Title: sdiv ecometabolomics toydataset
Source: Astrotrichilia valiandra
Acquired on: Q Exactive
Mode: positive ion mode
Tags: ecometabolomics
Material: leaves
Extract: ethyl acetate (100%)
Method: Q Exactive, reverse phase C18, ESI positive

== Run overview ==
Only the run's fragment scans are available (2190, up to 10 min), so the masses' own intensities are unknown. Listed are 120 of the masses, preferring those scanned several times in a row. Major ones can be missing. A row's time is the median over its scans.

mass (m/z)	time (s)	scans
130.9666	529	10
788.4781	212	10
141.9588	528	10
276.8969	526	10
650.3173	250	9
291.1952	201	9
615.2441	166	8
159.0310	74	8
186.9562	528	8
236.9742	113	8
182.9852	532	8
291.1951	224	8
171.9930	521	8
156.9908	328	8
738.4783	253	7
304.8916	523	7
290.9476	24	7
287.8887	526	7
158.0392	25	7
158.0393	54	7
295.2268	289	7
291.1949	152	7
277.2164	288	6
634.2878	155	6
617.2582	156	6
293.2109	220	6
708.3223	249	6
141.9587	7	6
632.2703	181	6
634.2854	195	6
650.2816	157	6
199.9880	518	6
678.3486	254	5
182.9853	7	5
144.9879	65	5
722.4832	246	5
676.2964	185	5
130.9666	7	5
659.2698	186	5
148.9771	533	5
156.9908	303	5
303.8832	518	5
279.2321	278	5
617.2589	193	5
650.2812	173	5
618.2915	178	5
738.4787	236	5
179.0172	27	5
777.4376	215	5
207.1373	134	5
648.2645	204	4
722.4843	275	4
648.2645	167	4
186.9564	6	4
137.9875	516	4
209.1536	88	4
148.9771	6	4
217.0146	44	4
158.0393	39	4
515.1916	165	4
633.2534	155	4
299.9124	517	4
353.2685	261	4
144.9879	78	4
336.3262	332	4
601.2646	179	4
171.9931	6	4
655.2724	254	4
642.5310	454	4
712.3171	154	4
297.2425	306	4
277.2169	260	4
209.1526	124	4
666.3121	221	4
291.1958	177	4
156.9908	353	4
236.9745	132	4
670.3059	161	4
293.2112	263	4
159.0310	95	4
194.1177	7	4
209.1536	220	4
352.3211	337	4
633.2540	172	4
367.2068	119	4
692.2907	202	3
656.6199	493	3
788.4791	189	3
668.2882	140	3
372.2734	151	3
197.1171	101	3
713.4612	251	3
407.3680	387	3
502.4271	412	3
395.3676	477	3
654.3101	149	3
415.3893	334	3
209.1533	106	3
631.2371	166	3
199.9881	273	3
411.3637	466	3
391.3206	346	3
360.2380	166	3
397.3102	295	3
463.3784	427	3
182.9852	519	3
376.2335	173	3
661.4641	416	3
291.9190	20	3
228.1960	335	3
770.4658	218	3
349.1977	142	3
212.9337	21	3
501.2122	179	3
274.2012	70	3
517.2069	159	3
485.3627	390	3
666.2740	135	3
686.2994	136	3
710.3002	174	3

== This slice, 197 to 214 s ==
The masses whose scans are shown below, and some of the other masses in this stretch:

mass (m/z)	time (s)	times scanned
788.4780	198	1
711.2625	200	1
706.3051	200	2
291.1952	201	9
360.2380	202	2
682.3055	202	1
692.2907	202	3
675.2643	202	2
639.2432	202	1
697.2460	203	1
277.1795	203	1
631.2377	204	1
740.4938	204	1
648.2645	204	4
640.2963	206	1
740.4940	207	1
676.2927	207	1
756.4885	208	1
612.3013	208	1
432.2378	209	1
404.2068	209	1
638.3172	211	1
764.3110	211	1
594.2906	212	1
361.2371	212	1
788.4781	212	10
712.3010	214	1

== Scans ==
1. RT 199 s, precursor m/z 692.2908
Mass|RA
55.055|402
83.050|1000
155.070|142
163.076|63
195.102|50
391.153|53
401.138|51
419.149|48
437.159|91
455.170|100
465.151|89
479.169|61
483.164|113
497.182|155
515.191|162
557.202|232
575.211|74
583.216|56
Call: C34H46NO14+; most likely C34H42O14 as [M+NH4]+. No structure assigned. Class: Prenol lipids.
Annotated peaks: 55.055 C4H7+ | 83.050 C5H7O+ | 155.070 C8H11O3+ | 163.076 C10H11O2+ | 195.102 C11H15O3+ | 455.170 C25H27O8+ | 497.182 C27H29O9+ (loss of C7H17NO5) | 515.191 C27H31O10+ (loss of C7H15NO4) | 557.202 C29H33O11+ (loss of C5H13NO3)

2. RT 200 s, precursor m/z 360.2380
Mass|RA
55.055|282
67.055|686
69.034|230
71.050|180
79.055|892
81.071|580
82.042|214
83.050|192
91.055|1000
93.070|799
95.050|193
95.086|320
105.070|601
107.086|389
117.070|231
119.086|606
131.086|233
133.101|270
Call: C18H34NO6+; most likely C18H30O6 as [M+NH4]+. No structure assigned.
Annotated peaks: 55.055 C4H7+ | 67.055 C5H7+ | 69.034 C4H5O+ | 71.050 C4H7O+ | 79.055 C6H7+ | 81.071 C6H9+ | 83.050 C5H7O+ | 91.055 C7H7+ | 93.070 C7H9+ | 95.050 C6H7O+ | 95.086 C7H11+ | 105.070 C8H9+ | 107.086 C8H11+ | 117.070 C9H9+ | 119.086 C9H11+ | 131.086 C10H11+ | 133.101 C10H13+

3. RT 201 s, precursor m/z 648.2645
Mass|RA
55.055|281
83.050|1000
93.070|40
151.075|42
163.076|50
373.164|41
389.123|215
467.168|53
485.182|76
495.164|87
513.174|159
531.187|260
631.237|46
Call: C32H42NO13+; most likely C32H38O13 as [M+NH4]+. No structure assigned.
Annotated peaks: 55.055 C4H7+ | 83.050 C5H7O+ | 93.070 C7H9+ | 151.075 C9H11O2+ | 163.076 C10H11O2+ | 373.164 C21H25O6+ | 389.123 C20H21O8+ | 485.182 C26H29O9+ (loss of C6H13NO4) | 531.187 C27H31O11+ (loss of C5H11NO2)

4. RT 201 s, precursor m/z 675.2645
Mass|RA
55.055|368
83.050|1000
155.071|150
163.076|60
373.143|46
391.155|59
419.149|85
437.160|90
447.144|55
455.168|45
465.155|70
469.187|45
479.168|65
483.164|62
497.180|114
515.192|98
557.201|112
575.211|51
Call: Elutes with scan 1, and together they fit one molecule, C34H42O14, as [M+NH4]+ there and [M+H]+ here. So this ion is probably C34H43O14+.
Annotated peaks: 55.055 C4H7+ | 83.050 C5H7O+ | 155.071 C8H11O3+ | 163.076 C10H11O2+ | 391.155 C24H23O5+ | 419.149 C25H23O6+ | 437.160 C25H25O7+ | 465.155 C26H25O8+ | 469.187 C26H29O8+ | 515.192 C27H31O10+ (loss of C7H12O4) | 557.201 C29H33O11+ (loss of C5H10O3)

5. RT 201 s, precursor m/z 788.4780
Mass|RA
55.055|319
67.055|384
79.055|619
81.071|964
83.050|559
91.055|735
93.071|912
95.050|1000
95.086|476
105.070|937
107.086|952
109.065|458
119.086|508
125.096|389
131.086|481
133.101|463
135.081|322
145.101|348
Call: Formula C40H66O14 ([M+NH4]+), rings plus double bonds: 8. No structure assigned.
Annotated peaks: 55.055 C4H7+ | 67.055 C5H7+ | 79.055 C6H7+ | 81.071 C6H9+ | 83.050 C5H7O+ | 91.055 C7H7+ | 93.071 C7H9+ | 95.050 C6H7O+ | 95.086 C7H11+ | 105.070 C8H9+ | 107.086 C8H11+ | 109.065 C7H9O+ | 119.086 C9H11+ | 125.096 C8H13O+ | 131.086 C10H11+ | 133.101 C10H13+ | 135.081 C9H11O+ | 145.101 C11H13+

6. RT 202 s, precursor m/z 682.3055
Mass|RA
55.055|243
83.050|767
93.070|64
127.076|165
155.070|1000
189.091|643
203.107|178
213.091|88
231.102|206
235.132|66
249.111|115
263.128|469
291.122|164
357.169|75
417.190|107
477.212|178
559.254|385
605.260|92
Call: Low-mass fragments fit 93.070 C7H9+, 83.050 C5H7O+. No confident formula. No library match.

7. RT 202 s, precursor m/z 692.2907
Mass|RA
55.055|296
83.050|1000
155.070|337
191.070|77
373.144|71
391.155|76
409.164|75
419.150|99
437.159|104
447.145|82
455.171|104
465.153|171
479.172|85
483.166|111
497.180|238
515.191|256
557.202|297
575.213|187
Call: C34H46NO14+; most likely C34H42O14 as [M+NH4]+. No structure assigned. Class: Prenol lipids.
Annotated peaks: 55.055 C4H7+ | 83.050 C5H7O+ | 155.070 C8H11O3+ | 373.144 C24H21O4+ | 391.155 C24H23O5+ | 409.164 C24H25O6+ | 437.159 C25H25O7+ | 455.171 C25H27O8+ | 483.166 C26H27O9+ | 497.180 C27H29O9+ (loss of C7H17NO5) | 515.191 C27H31O10+ (loss of C7H15NO4) | 557.202 C29H33O11+ (loss of C5H13NO3) | 575.213 C29H35O12+ (loss of C5H11NO2)

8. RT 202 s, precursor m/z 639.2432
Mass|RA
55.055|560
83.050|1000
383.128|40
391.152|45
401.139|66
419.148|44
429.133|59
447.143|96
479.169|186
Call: Elutes with scan 1, and together they fit one molecule, C34H42O14, as [M+NH4]+ there and [M+H-2H2O]+ here. Without that clue: C32H40NaO12+; most likely C32H40O12 as [M+Na]+. No structure assigned. This ion alone may not settle the call.
Annotated peaks: 55.055 C4H7+ | 83.050 C5H7O+ | 383.128 C23H20NaO4+ | 391.152 C22H24NaO5+ | 401.139 C23H22NaO5+ | 419.148 C23H24NaO6+ | 429.133 C24H22NaO6+ | 447.143 C24H24NaO7+ (loss of C8H16O5)

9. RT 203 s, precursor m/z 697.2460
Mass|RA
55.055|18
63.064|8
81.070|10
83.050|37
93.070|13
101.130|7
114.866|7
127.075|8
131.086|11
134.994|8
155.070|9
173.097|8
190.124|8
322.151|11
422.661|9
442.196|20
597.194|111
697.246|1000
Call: Elutes with scan 1, and together they fit one molecule, C34H42O14, as [M+NH4]+ there and [M+Na]+ here. So this ion is probably C34H42NaO14+.
Annotated peaks: 55.055 C4H7+ | 81.070 C6H9+ | 83.050 C5H7O+ | 93.070 C7H9+ | 127.075 C7H11O2+ | 131.086 C10H11+ | 134.994 C3H3O6+ | 155.070 C8H11O3+ | 173.097 C12H13O+ | 442.196 C23H31NaO7+• | 597.194 C29H34NaO12+ (loss of C5H8O2) | 697.246 C34H42NaO14+ precursor

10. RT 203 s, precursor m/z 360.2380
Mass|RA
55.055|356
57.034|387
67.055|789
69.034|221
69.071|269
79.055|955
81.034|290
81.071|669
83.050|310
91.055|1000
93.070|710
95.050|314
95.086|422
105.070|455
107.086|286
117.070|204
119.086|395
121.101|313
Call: C18H34NO6+; most likely C18H30O6 as [M+NH4]+. No structure assigned.
Annotated peaks: 55.055 C4H7+ | 57.034 C3H5O+ | 67.055 C5H7+ | 69.034 C4H5O+ | 69.071 C5H9+ | 79.055 C6H7+ | 81.034 C5H5O+ | 81.071 C6H9+ | 83.050 C5H7O+ | 91.055 C7H7+ | 93.070 C7H9+ | 95.050 C6H7O+ | 95.086 C7H11+ | 105.070 C8H9+ | 107.086 C8H11+ | 117.070 C9H9+ | 119.086 C9H11+ | 121.101 C9H13+

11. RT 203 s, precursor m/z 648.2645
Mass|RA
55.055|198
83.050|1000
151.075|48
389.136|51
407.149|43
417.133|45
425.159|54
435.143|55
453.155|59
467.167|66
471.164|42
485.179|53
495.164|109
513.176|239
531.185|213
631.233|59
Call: C32H42NO13+; most likely C32H38O13 as [M+NH4]+. No structure assigned.
Annotated peaks: 55.055 C4H7+ | 83.050 C5H7O+ | 151.075 C9H11O2+ | 407.149 C24H23O6+ | 425.159 C24H25O7+ | 453.155 C25H25O8+ (loss of C7H17NO5) | 513.176 C27H29O10+ (loss of C5H13NO3)

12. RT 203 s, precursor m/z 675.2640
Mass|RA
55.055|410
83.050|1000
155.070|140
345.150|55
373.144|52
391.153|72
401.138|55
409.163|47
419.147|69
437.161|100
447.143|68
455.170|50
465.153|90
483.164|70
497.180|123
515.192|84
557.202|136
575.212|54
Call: Appears at about the same time as scan 1, and together they fit one molecule, C34H42O14, as [M+NH4]+ there and [M+H]+ here. The ion is then C34H43O14+.
Annotated peaks: 55.055 C4H7+ | 83.050 C5H7O+ | 155.070 C8H11O3+ | 345.150 C23H21O3+ | 373.144 C24H21O4+ | 437.161 C25H25O7+ | 455.170 C25H27O8+ | 497.180 C27H29O9+ (loss of C7H14O5) | 515.192 C27H31O10+ (loss of C7H12O4) | 557.202 C29H33O11+ (loss of C5H10O3) | 575.212 C29H35O12+ (loss of C5H8O2)

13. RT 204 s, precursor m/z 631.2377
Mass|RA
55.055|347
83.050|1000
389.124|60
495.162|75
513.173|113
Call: Appears at about the same time as scan 3, and together they fit one molecule, C32H38O13, as [M+NH4]+ there and [M+H]+ here. So this ion is probably C32H39O13+.
Annotated peaks: 55.055 C4H7+ | 83.050 C5H7O+ | 389.124 C20H21O8+

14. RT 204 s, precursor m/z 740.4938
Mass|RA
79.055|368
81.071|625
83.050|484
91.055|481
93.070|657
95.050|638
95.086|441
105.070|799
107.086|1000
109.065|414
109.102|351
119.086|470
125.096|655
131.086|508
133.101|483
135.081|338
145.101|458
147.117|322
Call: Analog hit: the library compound | CC(CCC(O)C(C)(C)O)C1CCC2(C)C3CCC4C(C)(C(=O)OC5OC(CO)C(O)C(O)C5O)C(O)CC(O)C45CC35CCC12C | [M+NH4]+ | delta +54.0470 | +C4H6. (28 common, 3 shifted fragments) Formula C40H66O11, [M+NH4]+. The formula is firmer than the structure.
Annotated peaks: 79.055 C6H7+ | 81.071 C6H9+ | 91.055 C7H7+ | 93.070 C7H9+ | 95.086 C7H11+ | 105.070 C8H9+ | 107.086 C8H11+ | 109.102 C8H13+ | 119.086 C9H11+ | 131.086 C10H11+ | 133.101 C10H13+ | 145.101 C11H13+ | 147.117 C11H15+

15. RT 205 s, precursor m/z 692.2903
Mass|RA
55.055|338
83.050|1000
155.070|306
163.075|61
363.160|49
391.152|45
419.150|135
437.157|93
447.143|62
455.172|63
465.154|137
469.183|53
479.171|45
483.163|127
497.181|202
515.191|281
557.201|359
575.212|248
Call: C34H46NO14+; most likely C34H42O14 as [M+NH4]+. No structure assigned. Class: Prenol lipids.
Annotated peaks: 55.055 C4H7+ | 83.050 C5H7O+ | 155.070 C8H11O3+ | 163.075 C10H11O2+ | 363.160 C23H23O4+ | 455.172 C25H27O8+ | 497.181 C27H29O9+ (loss of C7H17NO5) | 515.191 C27H31O10+ (loss of C7H15NO4) | 557.201 C29H33O11+ (loss of C5H13NO3) | 575.212 C29H35O12+ (loss of C5H11NO2)

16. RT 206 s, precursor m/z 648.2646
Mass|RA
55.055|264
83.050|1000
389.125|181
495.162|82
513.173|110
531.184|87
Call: C32H42NO13+; most likely C32H38O13 as [M+NH4]+. No structure assigned.
Annotated peaks: 55.055 C4H7+ | 83.050 C5H7O+ | 389.125 C20H21O8+

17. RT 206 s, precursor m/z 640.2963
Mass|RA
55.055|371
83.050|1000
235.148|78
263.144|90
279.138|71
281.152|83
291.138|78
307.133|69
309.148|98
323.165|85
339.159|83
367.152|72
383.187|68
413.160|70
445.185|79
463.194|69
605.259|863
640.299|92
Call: Tentative composition C31H46NO13+.
Annotated peaks: 55.055 C4H7+ | 83.050 C5H7O+ | 235.148 C18H19+ | 263.144 C19H19O+ | 279.138 C19H19O2+ | 291.138 C20H19O2+ | 307.133 C20H19O3+ | 309.148 C20H21O3+ | 323.165 C21H23O3+ | 339.159 C21H23O4+ | 383.187 C23H27O5+ | 605.259 C31H41O12+ (loss of H2O + NH3) | 640.299 C31H46NO13+ precursor

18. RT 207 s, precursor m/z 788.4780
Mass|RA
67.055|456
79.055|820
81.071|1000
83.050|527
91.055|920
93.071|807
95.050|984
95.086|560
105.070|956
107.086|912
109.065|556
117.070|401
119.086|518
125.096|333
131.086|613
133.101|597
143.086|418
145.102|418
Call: Formula only (level 4): C40H66O14, [M+NH4]+.
Annotated peaks: 67.055 C5H7+ | 79.055 C6H7+ | 81.071 C6H9+ | 83.050 C5H7O+ | 91.055 C7H7+ | 93.071 C7H9+ | 95.050 C6H7O+ | 95.086 C7H11+ | 105.070 C8H9+ | 107.086 C8H11+ | 109.065 C7H9O+ | 117.070 C9H9+ | 119.086 C9H11+ | 125.096 C8H13O+ | 131.086 C10H11+ | 133.101 C10H13+ | 143.086 C11H11+ | 145.102 C11H13+

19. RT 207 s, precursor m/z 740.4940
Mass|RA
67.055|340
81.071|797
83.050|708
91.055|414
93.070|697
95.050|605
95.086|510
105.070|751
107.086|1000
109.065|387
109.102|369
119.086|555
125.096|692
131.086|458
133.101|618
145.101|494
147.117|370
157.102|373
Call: Level 3: related to the [M+NH4]+ ion of a known compound, CC(CCC(O)C(C)(C)O)C1CCC2(C)C3CCC4C(C)(C(=O)OC5OC(CO)C(O)C(O)C5O)C(O)CC(O)C45CC35CCC12C, with +C4H6 (+54.0470 Da). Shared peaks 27, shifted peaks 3. Likely C40H66O11, observed as [M+NH4]+. The scaffold is a hypothesis.
Annotated peaks: 67.055 C5H7+ | 81.071 C6H9+ | 91.055 C7H7+ | 93.070 C7H9+ | 95.086 C7H11+ | 105.070 C8H9+ | 107.086 C8H11+ | 109.102 C8H13+ | 119.086 C9H11+ | 131.086 C10H11+ | 133.101 C10H13+ | 145.101 C11H13+ | 147.117 C11H15+ | 157.102 C12H13+

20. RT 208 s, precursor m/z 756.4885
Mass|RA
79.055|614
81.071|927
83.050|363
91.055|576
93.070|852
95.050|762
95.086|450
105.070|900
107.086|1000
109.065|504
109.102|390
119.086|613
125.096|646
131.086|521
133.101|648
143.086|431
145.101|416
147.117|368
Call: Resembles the [M+NH4]+ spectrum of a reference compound (CC(CC(O)C(O)C(C)(C)O)C1CCC2(C)C3CCC4C(C)(C(=O)OC5OC(CO)C(O)C(O)C5O)C(O)CC(O)C45CC35CCC12C, m/z 702.4423); the precursor differs by +C4H6. 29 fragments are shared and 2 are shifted. Likely C40H66O12, observed as [M+NH4]+. The link is tentative.
Annotated peaks: 79.055 C6H7+ | 81.071 C6H9+ | 91.055 C7H7+ | 93.070 C7H9+ | 95.050 C6H7O+ | 95.086 C7H11+ | 105.070 C8H9+ | 107.086 C8H11+ | 109.102 C8H13+ | 119.086 C9H11+ | 131.086 C10H11+ | 133.101 C10H13+ | 143.086 C11H11+ | 145.101 C11H13+ | 147.117 C11H15+

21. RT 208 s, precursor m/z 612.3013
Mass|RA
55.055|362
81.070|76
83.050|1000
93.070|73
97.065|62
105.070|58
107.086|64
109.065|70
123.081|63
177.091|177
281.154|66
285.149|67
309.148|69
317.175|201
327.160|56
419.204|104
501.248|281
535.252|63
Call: Tentative composition C30H46NO12+.
Annotated peaks: 55.055 C4H7+ | 81.070 C6H9+ | 83.050 C5H7O+ | 93.070 C7H9+ | 97.065 C6H9O+ | 105.070 C8H9+ | 107.086 C8H11+ | 109.065 C7H9O+ | 123.081 C8H11O+ | 177.091 C11H13O2+ | 281.154 C19H21O2+ | 285.149 C18H21O3+ | 309.148 C20H21O3+ | 317.175 C19H25O4+ | 327.160 C20H23O4+ | 501.248 C28H37O8+

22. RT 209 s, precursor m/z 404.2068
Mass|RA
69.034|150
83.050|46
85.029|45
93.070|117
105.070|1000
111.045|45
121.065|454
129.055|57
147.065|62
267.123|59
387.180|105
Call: C22H30NO6+; most likely C22H26O6 as [M+NH4]+. No structure assigned.
Annotated peaks: 69.034 C4H5O+ | 83.050 C5H7O+ | 85.029 C4H5O2+ | 93.070 C7H9+ | 105.070 C8H9+ | 111.045 C6H7O2+ | 121.065 C8H9O+ | 129.055 C6H9O3+ | 147.065 C6H11O4+ | 267.123 C14H19O5+ (loss of C8H11NO) | 387.180 C22H27O6+ (loss of NH3)
Chance of each structure for C22H26O6 [M+NH4]+: Cc1ccc(C2OC3COC(c4ccc(C)cc4)OC3C(C(O)CO)O2)cc1, p=0.47 | Cc1ccc(C2OCC(C(O)C(O)C3COC(c4ccc(C)cc4)O3)O2)cc1, p=0.09 | Cc1ccccc1C1OC2COC(c3ccccc3C)OC2C(C(O)CO)O1, p=0.04 | Cc1ccc(C2OCC(C3OC(c4ccc(C)cc4)OC3C(O)CO)O2)cc1, p=0.03 | something else, p=0.37

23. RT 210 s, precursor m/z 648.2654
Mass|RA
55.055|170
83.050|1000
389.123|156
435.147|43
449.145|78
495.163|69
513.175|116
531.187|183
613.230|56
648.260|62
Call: C32H42NO13+; most likely C32H38O13 as [M+NH4]+. No structure assigned.
Annotated peaks: 55.055 C4H7+ | 83.050 C5H7O+ | 389.123 C20H21O8+ | 449.145 C22H25O10+ (loss of C10H17NO3) | 513.175 C27H29O10+ (loss of C5H13NO3) | 531.187 C27H31O11+ (loss of C5H11NO2) | 613.230 C32H37O12+ (loss of H2O + NH3) | 648.260 C32H42NO13+ precursor

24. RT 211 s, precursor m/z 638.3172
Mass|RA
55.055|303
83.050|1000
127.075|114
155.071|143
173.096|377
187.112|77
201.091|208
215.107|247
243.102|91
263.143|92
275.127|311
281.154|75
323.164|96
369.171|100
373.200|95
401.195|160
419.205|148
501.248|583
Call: Tentative composition C32H48NO12+.
Annotated peaks: 55.055 C4H7+ | 83.050 C5H7O+ | 127.075 C7H11O2+ | 155.071 C8H11O3+ | 173.096 C12H13O+ | 187.112 C13H15O+ | 201.091 C13H13O2+ | 215.107 C14H15O2+ | 243.102 C15H15O3+ | 263.143 C19H19O+ | 275.127 C16H19O4+ | 281.154 C19H21O2+ | 323.164 C21H23O3+ | 369.171 C22H25O5+ | 501.248 C28H37O8+ (loss of C4H11NO4)

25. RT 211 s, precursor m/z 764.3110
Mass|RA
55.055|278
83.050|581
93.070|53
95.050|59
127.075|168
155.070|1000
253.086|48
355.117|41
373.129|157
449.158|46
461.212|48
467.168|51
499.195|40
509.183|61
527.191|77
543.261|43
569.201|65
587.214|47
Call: Low-mass fragments fit 95.050 C6H7O+, 93.070 C7H9+, 83.050 C5H7O+. No confident formula. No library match.

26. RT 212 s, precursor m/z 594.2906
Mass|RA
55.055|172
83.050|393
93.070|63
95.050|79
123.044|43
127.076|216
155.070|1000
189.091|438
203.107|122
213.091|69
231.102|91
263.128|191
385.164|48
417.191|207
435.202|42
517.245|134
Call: Tentative composition C30H44NO11+.
Annotated peaks: 55.055 C4H7+ | 83.050 C5H7O+ | 93.070 C7H9+ | 95.050 C6H7O+ | 123.044 C7H7O2+ | 127.076 C7H11O2+ | 155.070 C8H11O3+ | 189.091 C12H13O2+ | 203.107 C13H15O2+ | 213.091 C14H13O2+ | 231.102 C14H15O3+ | 263.128 C15H19O4+ | 417.191 C23H29O7+ (loss of C7H15NO4) | 435.202 C23H31O8+ (loss of C7H13NO3) | 517.245 C28H37O9+ (loss of C2H7NO2)

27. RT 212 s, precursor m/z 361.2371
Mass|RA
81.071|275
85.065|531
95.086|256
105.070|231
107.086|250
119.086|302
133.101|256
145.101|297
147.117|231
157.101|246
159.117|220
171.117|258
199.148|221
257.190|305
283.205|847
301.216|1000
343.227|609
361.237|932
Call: The ion is C22H33O4+.
Annotated peaks: 81.071 C6H9+ | 85.065 C5H9O+ | 95.086 C7H11+ | 105.070 C8H9+ | 107.086 C8H11+ | 119.086 C9H11+ | 133.101 C10H13+ | 145.101 C11H13+ | 147.117 C11H15+ | 157.101 C12H13+ | 159.117 C12H15+ | 171.117 C13H15+ (loss of C9H18O4) | 199.148 C15H19+ (loss of C7H14O4) | 257.190 C18H25O+ (loss of C4H8O3) | 301.216 C20H29O2+ (loss of C2H4O2) | 343.227 C22H31O3+ (loss of H2O) | 361.237 C22H33O4+ precursor

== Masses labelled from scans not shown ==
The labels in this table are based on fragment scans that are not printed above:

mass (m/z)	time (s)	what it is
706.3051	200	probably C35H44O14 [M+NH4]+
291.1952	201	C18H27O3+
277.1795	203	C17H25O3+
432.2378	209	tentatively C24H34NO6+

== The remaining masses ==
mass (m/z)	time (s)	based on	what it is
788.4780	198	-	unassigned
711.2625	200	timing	probably [M+Na]+ of the molecule that gives 706.3051 (C35H44O14)
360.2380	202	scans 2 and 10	probably C18H30O6 [M+NH4]+
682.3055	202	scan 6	unassigned
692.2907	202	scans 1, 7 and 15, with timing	probably [M+NH4]+ of the molecule that gives 675.2643 (C34H42O14)
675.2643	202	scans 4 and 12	probably C34H42O14 [M+H]+
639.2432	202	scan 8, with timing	probably C32H40O12 [M+Na]+, though it may just be [M+H-2H2O]+ of the molecule that gives 675.2643 (C34H42O14)
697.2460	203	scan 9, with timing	probably [M+Na]+ of the molecule that gives 675.2643 (C34H42O14)
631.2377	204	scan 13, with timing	probably [M+H]+ of the molecule that gives 648.2645 (C32H38O13)
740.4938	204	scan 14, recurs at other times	probably C40H66O11 [M+NH4]+ (perhaps background, or a peak's tail)
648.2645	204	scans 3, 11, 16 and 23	probably C32H38O13 [M+NH4]+
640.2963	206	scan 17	tentatively C31H46NO13+
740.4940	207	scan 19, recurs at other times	probably C40H66O11 [M+NH4]+ (perhaps background, or a peak's tail)
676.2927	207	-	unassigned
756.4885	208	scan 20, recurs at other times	probably C40H66O12 [M+NH4]+ (perhaps background, or a peak's tail)
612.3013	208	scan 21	tentatively C30H46NO12+
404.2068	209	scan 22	probably C22H26O6 [M+NH4]+
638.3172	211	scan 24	tentatively C32H48NO12+
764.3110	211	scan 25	unassigned
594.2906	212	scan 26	tentatively C30H44NO11+
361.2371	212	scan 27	C22H33O4+
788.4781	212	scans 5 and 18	probably C40H66O14 [M+NH4]+
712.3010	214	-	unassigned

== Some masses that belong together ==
- At 200 s, 2 masses probably come from one molecule, C35H44O14: 706.3051 [M+NH4]+ and 711.2625 [M+Na]+.
- At 202 s, 3 masses probably come from one molecule, C34H42O14: 675.2643 [M+H]+, 697.2460 [M+Na]+ and 692.2907 [M+NH4]+.
- At 204 s, 2 masses probably come from one molecule, C32H38O13: 648.2645 [M+NH4]+ and 631.2377 [M+H]+.